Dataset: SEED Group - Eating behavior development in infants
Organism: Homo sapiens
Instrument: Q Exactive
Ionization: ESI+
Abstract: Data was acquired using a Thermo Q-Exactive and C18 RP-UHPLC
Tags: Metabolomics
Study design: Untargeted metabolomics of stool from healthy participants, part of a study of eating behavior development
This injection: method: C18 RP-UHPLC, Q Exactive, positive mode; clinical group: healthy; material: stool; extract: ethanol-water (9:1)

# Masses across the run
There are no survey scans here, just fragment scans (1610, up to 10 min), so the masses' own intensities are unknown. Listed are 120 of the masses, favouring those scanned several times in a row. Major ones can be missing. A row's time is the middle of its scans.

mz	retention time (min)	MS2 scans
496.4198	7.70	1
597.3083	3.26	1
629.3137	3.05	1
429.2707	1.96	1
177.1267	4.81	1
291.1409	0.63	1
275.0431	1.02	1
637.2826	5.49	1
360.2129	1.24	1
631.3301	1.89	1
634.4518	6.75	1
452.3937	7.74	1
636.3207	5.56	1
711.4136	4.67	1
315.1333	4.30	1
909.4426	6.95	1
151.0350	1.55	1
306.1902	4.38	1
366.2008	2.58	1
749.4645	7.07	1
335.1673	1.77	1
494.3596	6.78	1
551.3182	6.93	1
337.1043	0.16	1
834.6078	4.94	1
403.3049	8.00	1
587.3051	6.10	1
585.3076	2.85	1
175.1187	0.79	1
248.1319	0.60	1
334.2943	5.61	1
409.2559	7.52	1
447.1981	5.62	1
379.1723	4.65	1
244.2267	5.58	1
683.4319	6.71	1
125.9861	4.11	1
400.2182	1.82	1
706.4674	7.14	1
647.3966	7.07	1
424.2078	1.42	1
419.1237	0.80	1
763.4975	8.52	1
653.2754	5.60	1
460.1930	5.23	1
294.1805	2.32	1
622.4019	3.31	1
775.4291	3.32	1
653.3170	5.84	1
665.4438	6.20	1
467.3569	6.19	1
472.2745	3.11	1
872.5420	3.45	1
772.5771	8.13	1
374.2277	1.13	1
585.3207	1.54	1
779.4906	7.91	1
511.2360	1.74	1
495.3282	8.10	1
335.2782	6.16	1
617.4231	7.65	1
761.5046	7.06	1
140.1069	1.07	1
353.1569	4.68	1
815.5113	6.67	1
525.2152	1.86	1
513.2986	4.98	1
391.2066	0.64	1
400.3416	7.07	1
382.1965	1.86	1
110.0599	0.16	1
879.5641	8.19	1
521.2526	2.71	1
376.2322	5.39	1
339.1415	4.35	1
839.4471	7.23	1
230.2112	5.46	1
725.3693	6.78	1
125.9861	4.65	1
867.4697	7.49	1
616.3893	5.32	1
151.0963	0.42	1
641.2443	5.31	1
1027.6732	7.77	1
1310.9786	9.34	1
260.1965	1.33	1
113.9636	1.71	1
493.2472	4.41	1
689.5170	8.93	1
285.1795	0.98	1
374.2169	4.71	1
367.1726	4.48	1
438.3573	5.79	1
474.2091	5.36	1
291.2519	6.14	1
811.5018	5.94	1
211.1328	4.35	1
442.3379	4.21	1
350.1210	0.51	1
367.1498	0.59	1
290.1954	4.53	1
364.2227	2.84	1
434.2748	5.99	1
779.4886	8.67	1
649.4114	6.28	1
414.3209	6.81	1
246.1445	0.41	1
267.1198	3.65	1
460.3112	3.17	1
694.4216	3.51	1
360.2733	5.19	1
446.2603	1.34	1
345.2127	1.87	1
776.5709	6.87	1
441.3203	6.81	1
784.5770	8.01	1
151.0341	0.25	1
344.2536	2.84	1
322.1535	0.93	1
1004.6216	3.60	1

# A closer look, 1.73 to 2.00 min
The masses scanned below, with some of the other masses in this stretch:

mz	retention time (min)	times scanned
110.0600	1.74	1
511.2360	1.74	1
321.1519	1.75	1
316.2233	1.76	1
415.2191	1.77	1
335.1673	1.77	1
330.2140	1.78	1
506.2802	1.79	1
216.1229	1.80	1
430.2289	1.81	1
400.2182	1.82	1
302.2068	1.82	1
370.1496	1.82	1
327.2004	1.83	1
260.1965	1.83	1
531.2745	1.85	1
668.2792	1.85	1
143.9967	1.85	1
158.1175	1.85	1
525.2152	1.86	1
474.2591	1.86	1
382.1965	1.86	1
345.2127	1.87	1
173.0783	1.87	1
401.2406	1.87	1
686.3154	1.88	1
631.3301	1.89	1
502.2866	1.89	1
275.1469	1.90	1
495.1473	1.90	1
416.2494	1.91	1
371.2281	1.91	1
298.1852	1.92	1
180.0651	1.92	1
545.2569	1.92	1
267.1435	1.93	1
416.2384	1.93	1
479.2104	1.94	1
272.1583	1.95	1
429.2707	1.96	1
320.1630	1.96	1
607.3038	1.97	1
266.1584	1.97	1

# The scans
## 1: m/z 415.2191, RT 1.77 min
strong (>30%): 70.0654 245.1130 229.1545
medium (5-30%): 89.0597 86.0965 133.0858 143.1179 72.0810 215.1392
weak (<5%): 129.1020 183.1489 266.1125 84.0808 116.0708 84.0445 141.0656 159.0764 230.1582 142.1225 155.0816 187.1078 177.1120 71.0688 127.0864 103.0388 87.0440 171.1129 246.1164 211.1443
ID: Ion C18H31N4O7+, likely [M+H]+ of C18H30N4O7; structure open. (p = 0.96).
Peak formulas, by exact mass:
  70.0654: C4H8N+
  72.0810: C4H10N+
  86.0965: C5H12N+
  89.0597: C4H9O2+
  129.1020: C6H13N2O+
  143.1179: C7H15N2O+
  215.1392: C10H19N2O3+
  229.1545: C11H21N2O3+
  245.1130: C10H17N2O5+

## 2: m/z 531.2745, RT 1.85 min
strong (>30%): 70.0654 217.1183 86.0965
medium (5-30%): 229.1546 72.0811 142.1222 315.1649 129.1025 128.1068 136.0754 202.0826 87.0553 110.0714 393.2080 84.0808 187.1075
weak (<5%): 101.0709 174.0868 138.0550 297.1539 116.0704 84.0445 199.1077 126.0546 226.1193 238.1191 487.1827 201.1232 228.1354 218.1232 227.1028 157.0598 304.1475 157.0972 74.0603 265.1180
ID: Tentative composition C22H39N6O9+. A better scan would help confirm this. (p = 0.54).
Peak formulas, by exact mass:
  70.0654: C4H8N+
  72.0811: C4H10N+
  84.0808: C5H10N+
  86.0965: C5H12N+
  87.0553: C3H7N2O+
  101.0709: C4H9N2O+
  110.0714: C5H8N3+
  128.1068: C7H14NO+
  129.1025: C6H13N2O+
  136.0754: C8H10NO+
  138.0550: C7H8NO2+
  142.1222: C8H16NO+
  174.0868: C6H12N3O3+
  187.1075: C8H15N2O3+
  202.0826: C7H12N3O4+
  217.1183: C9H17N2O4+
  229.1546: C11H21N2O3+
  393.2080: C14H29N6O7+

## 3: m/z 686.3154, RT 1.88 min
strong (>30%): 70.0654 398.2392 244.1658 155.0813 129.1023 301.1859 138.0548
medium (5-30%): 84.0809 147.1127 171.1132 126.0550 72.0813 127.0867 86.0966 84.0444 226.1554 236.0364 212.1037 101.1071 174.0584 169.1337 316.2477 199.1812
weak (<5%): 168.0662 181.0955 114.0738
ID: Small ions: 171.1132 C8H15N2O2+, 169.1337 C9H17N2O+, 155.0813 C7H11N2O2+, 147.1127 C6H15N2O2+, 138.0548 C7H8NO2+, 129.1023 C6H13N2O+, 127.0867 C6H11N2O+, 126.0550 C6H8NO2+, 101.1071 C5H13N2+, 86.0966 C5H12N+, 84.0809 C5H10N+, 84.0444 C4H6NO+, 72.0813 C4H10N+, 70.0654 C4H8N+. Often a marker: 84.0809 (lysine or pipecolate immonium), 70.0654 (proline immonium); isomers are possible. No formula scored well. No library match.

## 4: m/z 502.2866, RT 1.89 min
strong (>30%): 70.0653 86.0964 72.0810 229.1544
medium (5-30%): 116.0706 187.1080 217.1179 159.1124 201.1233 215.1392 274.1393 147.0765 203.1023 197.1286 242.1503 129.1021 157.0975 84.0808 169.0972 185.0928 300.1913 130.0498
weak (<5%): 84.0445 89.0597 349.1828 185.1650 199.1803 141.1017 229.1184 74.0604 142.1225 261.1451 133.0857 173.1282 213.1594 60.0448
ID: Tentative composition C22H40N5O8+. (p = 0.59).
Peak formulas, by exact mass:
  70.0653: C4H8N+
  72.0810: C4H10N+
  84.0445: C4H6NO+
  84.0808: C5H10N+
  86.0964: C5H12N+
  89.0597: C4H9O2+
  116.0706: C5H10NO2+
  129.1021: C6H13N2O+
  130.0498: C5H8NO3+
  147.0765: C5H11N2O3+
  157.0975: C7H13N2O2+
  159.1124: C7H15N2O2+
  169.0972: C8H13N2O2+
  185.0928: C8H13N2O3+
  185.1650: C10H21N2O+
  187.1080: C8H15N2O3+
  197.1286: C10H17N2O2+
  201.1233: C9H17N2O3+
  203.1023: C8H15N2O4+
  215.1392: C10H19N2O3+
  217.1179: C9H17N2O4+
  229.1544: C11H21N2O3+
  242.1503: C11H20N3O3+
  274.1393: C11H20N3O5+
  300.1913: C14H26N3O4+

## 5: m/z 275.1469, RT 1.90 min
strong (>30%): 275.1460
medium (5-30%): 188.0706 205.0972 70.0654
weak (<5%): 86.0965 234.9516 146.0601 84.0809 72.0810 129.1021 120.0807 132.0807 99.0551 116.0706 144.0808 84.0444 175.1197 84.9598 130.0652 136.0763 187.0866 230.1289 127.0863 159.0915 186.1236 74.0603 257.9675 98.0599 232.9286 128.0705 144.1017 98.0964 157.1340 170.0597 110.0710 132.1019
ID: Small ions: 132.0807 C9H10N+, 129.1021 C6H13N2O+, 120.0807 C8H10N+, 116.0706 C5H10NO2+, 99.0551 C4H7N2O+, 86.0965 C5H12N+, 84.0809 C5H10N+, 84.0444 C4H6NO+, 72.0810 C4H10N+, 70.0654 C4H8N+. Often a marker: 86.0965 (leucine or isoleucine immonium), 70.0654 (proline immonium); isomers are possible. No formula scored well. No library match.

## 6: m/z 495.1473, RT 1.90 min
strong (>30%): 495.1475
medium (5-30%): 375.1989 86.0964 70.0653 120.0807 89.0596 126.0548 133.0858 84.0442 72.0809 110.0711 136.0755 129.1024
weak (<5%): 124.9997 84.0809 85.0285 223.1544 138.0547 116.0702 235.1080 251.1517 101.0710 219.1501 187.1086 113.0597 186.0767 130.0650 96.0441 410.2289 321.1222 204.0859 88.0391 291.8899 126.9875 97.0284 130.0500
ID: Small ions: 138.0547 C7H8NO2+, 136.0755 C8H10NO+, 130.0650 C9H8N+, 130.0500 C5H8NO3+, 129.1024 C6H13N2O+, 126.0548 C6H8NO2+, 120.0807 C8H10N+, 116.0702 C5H10NO2+, 113.0597 C6H9O2+, 110.0711 C5H8N3+, 101.0710 C4H9N2O+, 97.0284 C5H5O2+, 96.0441 C5H6NO+, 89.0596 C4H9O2+, 88.0391 C3H6NO2+, 86.0964 C5H12N+, 85.0285 C4H5O2+, 84.0809 C5H10N+, 84.0442 C4H6NO+, 72.0809 C4H10N+, 70.0653 C4H8N+. Often a marker: 136.0755 (tyrosine immonium), 120.0807 (phenylalanine immonium), 110.0711 (histidine immonium); isomers are possible. No formula scored well. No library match.

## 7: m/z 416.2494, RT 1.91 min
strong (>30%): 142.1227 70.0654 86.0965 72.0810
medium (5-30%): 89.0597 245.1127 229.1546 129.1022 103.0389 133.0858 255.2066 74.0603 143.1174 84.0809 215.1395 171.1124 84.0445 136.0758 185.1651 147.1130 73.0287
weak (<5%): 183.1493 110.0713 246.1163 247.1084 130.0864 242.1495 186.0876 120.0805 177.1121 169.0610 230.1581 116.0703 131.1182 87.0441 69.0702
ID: Tentative composition C18H34N5O6+. (p = 0.59).
Peak formulas, by exact mass:
  70.0654: C4H8N+
  72.0810: C4H10N+
  73.0287: C3H5O2+
  74.0603: C3H8NO+
  84.0445: C4H6NO+
  84.0809: C5H10N+
  86.0965: C5H12N+
  89.0597: C4H9O2+
  103.0389: C4H7O3+
  110.0713: C5H8N3+
  120.0805: C8H10N+
  129.1022: C6H13N2O+
  130.0864: C6H12NO2+
  136.0758: C8H10NO+
  142.1227: C8H16NO+
  143.1174: C7H15N2O+
  147.1130: C6H15N2O2+
  171.1124: C8H15N2O2+
  177.1121: C8H17O4+
  183.1493: C10H19N2O+
  185.1651: C10H21N2O+
  186.0876: C7H12N3O3+
  215.1395: C10H19N2O3+
  229.1546: C11H21N2O3+
  242.1495: C11H20N3O3+
  245.1127: C10H17N2O5+
  255.2066: C14H27N2O2+

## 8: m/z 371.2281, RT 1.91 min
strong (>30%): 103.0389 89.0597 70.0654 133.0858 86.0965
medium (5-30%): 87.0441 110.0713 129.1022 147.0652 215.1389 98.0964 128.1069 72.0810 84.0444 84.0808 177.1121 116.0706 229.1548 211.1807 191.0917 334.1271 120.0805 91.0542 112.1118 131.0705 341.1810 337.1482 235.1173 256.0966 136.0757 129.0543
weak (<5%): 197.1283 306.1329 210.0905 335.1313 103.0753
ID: Ranked ion formulas (unconfirmed): C17H31N4O5+, score 0.68. If right, neutral C17H30N4O5, [M+H]+. If C17H31N4O5+: fragments: 341.1810 C15H25N4O5+, 229.1548 C11H21N2O3+, 215.1389 C10H19N2O3+, 211.1807 C12H23N2O+, 210.0905 C14H12NO+, 197.1283 C10H17N2O2+, 147.0652 C6H11O4+, 136.0757 C8H10NO+, 131.0705 C6H11O3+, 129.1022 C6H13N2O+, 129.0543 C6H9O3+, 128.1069 C7H14NO+, 120.0805 C8H10N+, 116.0706 C5H10NO2+, 112.1118 C7H14N+, 110.0713 C5H8N3+, 103.0753 C5H11O2+, 103.0389 C4H7O3+, 98.0964 C6H12N+, 91.0542 C7H7+, 87.0441 C4H7O2+, 86.0965 C5H12N+, 84.0808 C5H10N+, 84.0444 C4H6NO+, 72.0810 C4H10N+, 70.0654 C4H8N+. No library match.

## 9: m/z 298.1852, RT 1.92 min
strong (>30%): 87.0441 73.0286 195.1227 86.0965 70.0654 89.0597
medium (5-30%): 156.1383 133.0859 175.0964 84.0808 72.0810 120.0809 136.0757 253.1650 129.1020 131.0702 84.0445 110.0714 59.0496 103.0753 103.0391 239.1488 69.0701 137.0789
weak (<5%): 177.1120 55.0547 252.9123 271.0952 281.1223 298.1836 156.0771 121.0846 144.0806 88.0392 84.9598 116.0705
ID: Ion formula C12H28NO7+; adduct and structure open. A better scan would help confirm this. (p = 0.92).
Peak formulas, by exact mass:
  55.0547: C4H7+
  59.0496: C3H7O+
  69.0701: C5H9+
  73.0286: C3H5O2+
  87.0441: C4H7O2+
  89.0597: C4H9O2+
  103.0391: C4H7O3+
  103.0753: C5H11O2+
  131.0702: C6H11O3+
  156.1383: C9H18NO+
  177.1120: C8H17O4+
  195.1227: C8H19O5+
  239.1488: C10H23O6+ loss of C2H5NO
  253.1650: C11H25O6+ loss of CH3NO
  298.1836: C12H28NO7+ (precursor)

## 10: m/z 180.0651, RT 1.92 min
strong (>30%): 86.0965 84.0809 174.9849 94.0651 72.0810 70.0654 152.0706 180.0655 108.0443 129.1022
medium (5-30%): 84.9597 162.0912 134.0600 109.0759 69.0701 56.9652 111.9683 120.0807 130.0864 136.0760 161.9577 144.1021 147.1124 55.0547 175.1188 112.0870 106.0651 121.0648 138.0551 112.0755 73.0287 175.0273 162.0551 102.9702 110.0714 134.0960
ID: Tentative composition C9H10NO3+.

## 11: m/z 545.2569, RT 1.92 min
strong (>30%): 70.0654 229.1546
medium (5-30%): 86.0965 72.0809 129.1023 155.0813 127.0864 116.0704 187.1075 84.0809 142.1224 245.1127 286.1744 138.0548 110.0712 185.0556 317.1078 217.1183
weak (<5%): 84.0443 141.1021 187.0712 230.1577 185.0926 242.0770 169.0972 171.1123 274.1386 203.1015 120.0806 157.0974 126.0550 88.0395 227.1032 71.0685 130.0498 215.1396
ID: Small ions: 155.0813 C7H11N2O2+, 142.1224 C8H16NO+, 138.0548 C7H8NO2+, 129.1023 C6H13N2O+, 127.0864 C6H11N2O+, 116.0704 C5H10NO2+, 110.0712 C5H8N3+, 86.0965 C5H12N+, 84.0809 C5H10N+, 72.0809 C4H10N+, 70.0654 C4H8N+. Often a marker: 86.0965 (leucine or isoleucine immonium), 70.0654 (proline immonium); isomers are possible. No formula scored well. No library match.

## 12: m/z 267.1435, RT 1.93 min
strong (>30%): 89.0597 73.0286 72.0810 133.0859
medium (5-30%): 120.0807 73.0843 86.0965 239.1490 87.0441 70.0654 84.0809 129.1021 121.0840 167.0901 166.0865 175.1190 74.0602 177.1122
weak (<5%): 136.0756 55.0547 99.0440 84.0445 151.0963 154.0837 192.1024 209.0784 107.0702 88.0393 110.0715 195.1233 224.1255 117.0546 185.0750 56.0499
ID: Losses from the precursor: CO to 239.1490. Small ions: 166.0865 C9H12NO2+, 129.1021 C6H13N2O+, 120.0807 C8H10N+, 89.0597 C4H9O2+, 87.0441 C4H7O2+, 86.0965 C5H12N+, 84.0809 C5H10N+, 74.0602 C3H8NO+, 73.0286 C3H5O2+, 72.0810 C4H10N+, 70.0654 C4H8N+. Often a marker: 120.0807 (phenylalanine immonium), 89.0597 (polyethylene glycol unit); isomers are possible. No formula scored well. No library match.

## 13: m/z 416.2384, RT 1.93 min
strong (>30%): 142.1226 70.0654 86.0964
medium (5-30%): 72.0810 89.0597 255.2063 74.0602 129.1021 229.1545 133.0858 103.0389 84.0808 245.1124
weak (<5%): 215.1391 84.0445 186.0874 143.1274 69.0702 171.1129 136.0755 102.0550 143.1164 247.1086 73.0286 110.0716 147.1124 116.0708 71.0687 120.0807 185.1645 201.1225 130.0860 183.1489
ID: Ranked ion formulas (unconfirmed): C19H34N3O7+, score 0.64. If right, neutral C19H33N3O7, [M+H]+. If C19H34N3O7+: fragment formulas: 255.2063 C14H27N2O2+, 245.1124 C10H17N2O5+, 229.1545 C11H21N2O3+, 215.1391 C10H19N2O3+, 142.1226 C8H16NO+, 129.1021 C6H13N2O+, 103.0389 C4H7O3+, 89.0597 C4H9O2+, 86.0964 C5H12N+, 84.0808 C5H10N+, 74.0602 C3H8NO+, 72.0810 C4H10N+, 70.0654 C4H8N+. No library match.

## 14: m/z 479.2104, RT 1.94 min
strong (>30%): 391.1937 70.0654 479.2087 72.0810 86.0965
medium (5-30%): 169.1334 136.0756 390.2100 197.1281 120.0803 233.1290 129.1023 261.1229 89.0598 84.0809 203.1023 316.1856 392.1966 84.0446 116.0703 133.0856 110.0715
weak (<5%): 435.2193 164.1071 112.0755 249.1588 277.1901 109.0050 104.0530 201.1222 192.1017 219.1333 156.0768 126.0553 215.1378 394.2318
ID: Small ions: 169.1334 C9H17N2O+, 136.0756 C8H10NO+, 129.1023 C6H13N2O+, 120.0803 C8H10N+, 116.0703 C5H10NO2+, 110.0715 C5H8N3+, 89.0598 C4H9O2+, 86.0965 C5H12N+, 84.0809 C5H10N+, 84.0446 C4H6NO+, 72.0810 C4H10N+, 70.0654 C4H8N+. Often a marker: 136.0756 (tyrosine immonium), 120.0803 (phenylalanine immonium), 86.0965 (leucine or isoleucine immonium); isomers are possible. No formula scored well. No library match.

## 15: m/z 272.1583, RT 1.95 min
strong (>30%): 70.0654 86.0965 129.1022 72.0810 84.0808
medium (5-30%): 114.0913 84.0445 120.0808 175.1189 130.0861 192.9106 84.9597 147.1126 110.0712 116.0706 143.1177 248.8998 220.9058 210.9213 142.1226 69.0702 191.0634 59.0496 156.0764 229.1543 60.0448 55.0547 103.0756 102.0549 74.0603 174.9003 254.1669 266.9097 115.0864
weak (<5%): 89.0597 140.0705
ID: Small ions: 156.0764 C6H10N3O2+, 147.1126 C6H15N2O2+, 143.1177 C7H15N2O+, 142.1226 C8H16NO+, 130.0861 C6H12NO2+, 129.1022 C6H13N2O+, 116.0706 C5H10NO2+, 115.0864 C5H11N2O+, 114.0913 C6H12NO+, 103.0756 C5H11O2+, 102.0549 C4H8NO2+, 86.0965 C5H12N+, 84.0808 C5H10N+, 74.0603 C3H8NO+, 72.0810 C4H10N+, 70.0654 C4H8N+, 69.0702 C5H9+, 60.0448 C2H6NO+, 59.0496 C3H7O+, 55.0547 C4H7+. Often a marker: 86.0965 (leucine or isoleucine immonium), 84.0808 (lysine or pipecolate immonium), 70.0654 (proline immonium); isomers are possible. No formula scored well. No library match.

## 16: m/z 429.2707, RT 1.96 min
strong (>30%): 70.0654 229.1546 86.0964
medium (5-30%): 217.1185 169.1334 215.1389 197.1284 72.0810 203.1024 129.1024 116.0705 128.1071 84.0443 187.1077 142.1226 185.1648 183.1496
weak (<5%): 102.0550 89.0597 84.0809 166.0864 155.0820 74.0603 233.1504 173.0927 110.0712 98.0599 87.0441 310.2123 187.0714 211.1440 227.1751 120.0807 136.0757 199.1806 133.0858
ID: Ion C20H37N4O6+, likely [M+H]+ of C20H36N4O6; structure open. A better scan would help confirm this. (p = 0.84).
Peak formulas, by exact mass:
  70.0654: C4H8N+
  72.0810: C4H10N+
  84.0443: C4H6NO+
  84.0809: C5H10N+
  86.0964: C5H12N+
  89.0597: C4H9O2+
  102.0550: C4H8NO2+
  116.0705: C5H10NO2+
  128.1071: C7H14NO+
  129.1024: C6H13N2O+
  142.1226: C8H16NO+
  166.0864: C9H12NO2+
  169.1334: C9H17N2O+
  183.1496: C10H19N2O+
  185.1648: C10H21N2O+
  187.1077: C8H15N2O3+
  197.1284: C10H17N2O2+
  203.1024: C8H15N2O4+
  215.1389: C10H19N2O3+
  217.1185: C9H17N2O4+
  229.1546: C11H21N2O3+

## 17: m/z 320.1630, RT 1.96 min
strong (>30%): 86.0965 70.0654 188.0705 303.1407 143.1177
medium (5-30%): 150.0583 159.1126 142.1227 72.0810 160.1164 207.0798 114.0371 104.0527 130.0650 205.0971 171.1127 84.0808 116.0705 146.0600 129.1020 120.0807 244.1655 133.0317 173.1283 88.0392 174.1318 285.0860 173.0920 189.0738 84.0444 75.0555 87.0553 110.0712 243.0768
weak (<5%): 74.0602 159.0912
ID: Ion C13H26N3O4S+, likely [M+H]+ of C13H25N3O4S; structure open. (p = 0.95).
Peak formulas, by exact mass:
  70.0654: C4H8N+
  72.0810: C4H10N+
  74.0602: C3H8NO+
  75.0555: C2H7N2O+
  84.0444: C4H6NO+
  84.0808: C5H10N+
  86.0965: C5H12N+
  87.0553: C3H7N2O+
  88.0392: C3H6NO2+
  104.0527: C4H10NS+
  110.0712: C5H8N3+
  114.0371: C5H8NS+
  116.0705: C5H10NO2+
  120.0807: C8H10N+
  129.1020: C6H13N2O+
  130.0650: C9H8N+
  133.0317: C5H9O2S+
  142.1227: C8H16NO+
  143.1177: C7H15N2O+
  146.0600: C9H8NO+
  150.0583: C5H12NO2S+
  159.0912: C10H11N2+
  159.1126: C7H15N2O2+
  171.1127: C8H15N2O2+
  173.0920: C7H13N2O3+
  173.1283: C8H17N2O2+
  174.1318: C9H20NS+
  205.0971: C11H13N2O2+
  207.0798: C7H15N2O3S+
  244.1655: C11H22N3O3+ loss of C2H4OS

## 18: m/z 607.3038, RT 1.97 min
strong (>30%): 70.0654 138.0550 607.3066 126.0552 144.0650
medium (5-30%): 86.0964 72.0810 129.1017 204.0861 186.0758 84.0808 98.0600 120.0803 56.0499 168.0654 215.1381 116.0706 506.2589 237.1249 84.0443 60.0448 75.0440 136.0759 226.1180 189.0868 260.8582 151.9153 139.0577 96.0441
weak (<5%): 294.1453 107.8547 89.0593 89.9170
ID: Tentative composition C26H44N6NaO9+. Another ion of the same compound would help confirm this. (p = 0.59).
Peak formulas, by exact mass:
  56.0499: C3H6N+
  60.0448: C2H6NO+
  70.0654: C4H8N+
  72.0810: C4H10N+
  75.0440: C3H7O2+
  84.0443: C4H6NO+
  84.0808: C5H10N+
  86.0964: C5H12N+
  89.0593: C4H9O2+
  96.0441: C5H6NO+
  98.0600: C5H8NO+
  116.0706: C5H10NO2+
  120.0803: C8H10N+
  126.0552: C6H8NO2+
  129.1017: C6H13N2O+
  136.0759: C8H10NO+
  138.0550: C7H8NO2+
  144.0650: C6H10NO3+
  168.0654: C8H10NO3+
  189.0868: C7H13N2O4+
  215.1381: C10H19N2O3+
  226.1180: C10H16N3O3+
  237.1249: C15H18NaO+
  607.3066: C26H44N6NaO9+ (precursor)

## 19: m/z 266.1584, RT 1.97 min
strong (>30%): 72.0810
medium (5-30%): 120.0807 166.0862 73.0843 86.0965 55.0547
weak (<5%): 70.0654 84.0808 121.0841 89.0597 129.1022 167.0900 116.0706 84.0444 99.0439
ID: Small ions: 120.0807 C8H10N+, 86.0965 C5H12N+, 72.0810 C4H10N+, 55.0547 C4H7+. Often a marker: 120.0807 (phenylalanine immonium); isomers are possible. Ranked ion formulas (unconfirmed): C11H24NO6+, score 0.12. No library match.

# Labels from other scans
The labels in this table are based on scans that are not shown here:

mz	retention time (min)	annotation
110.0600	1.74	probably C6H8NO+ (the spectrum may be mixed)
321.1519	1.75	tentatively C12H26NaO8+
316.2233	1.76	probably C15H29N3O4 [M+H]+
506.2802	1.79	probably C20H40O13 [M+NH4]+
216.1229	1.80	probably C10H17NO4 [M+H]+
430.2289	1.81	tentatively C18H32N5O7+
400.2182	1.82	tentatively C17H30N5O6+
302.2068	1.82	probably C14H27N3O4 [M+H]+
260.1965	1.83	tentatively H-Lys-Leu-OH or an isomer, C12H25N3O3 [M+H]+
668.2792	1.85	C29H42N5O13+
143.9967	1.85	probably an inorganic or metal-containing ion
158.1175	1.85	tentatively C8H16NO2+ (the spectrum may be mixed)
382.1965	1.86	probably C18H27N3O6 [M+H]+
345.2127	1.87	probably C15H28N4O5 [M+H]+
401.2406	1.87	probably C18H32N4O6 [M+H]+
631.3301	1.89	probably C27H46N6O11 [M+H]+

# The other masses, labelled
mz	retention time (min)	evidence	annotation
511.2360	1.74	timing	probably [M+Na]+ of the molecule that gives 506.2802 (C20H40O13)
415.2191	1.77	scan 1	probably C18H30N4O7 [M+H]+
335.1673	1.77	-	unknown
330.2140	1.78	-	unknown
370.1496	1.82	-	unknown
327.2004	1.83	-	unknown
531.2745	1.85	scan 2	tentatively C22H39N6O9+
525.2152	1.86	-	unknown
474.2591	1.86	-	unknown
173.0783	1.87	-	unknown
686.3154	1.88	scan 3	unknown
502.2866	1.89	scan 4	tentatively C22H40N5O8+
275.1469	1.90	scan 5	unknown
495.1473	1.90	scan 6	unknown
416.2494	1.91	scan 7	tentatively C18H34N5O6+
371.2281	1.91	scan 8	unknown
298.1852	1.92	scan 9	probably C12H28NO7+
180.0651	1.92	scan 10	tentatively C9H10NO3+
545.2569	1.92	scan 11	unknown
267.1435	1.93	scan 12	unknown
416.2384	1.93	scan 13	unknown
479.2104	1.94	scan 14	unknown
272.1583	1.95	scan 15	unknown
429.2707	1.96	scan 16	probably C20H36N4O6 [M+H]+
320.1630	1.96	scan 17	probably C13H25N3O4S [M+H]+
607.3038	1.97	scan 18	tentatively C26H44N6NaO9+
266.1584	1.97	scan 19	unknown

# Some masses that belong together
- At 1.79 min, 2 masses probably come from one molecule, C20H40O13: 506.2802 [M+NH4]+ and 511.2360 [M+Na]+.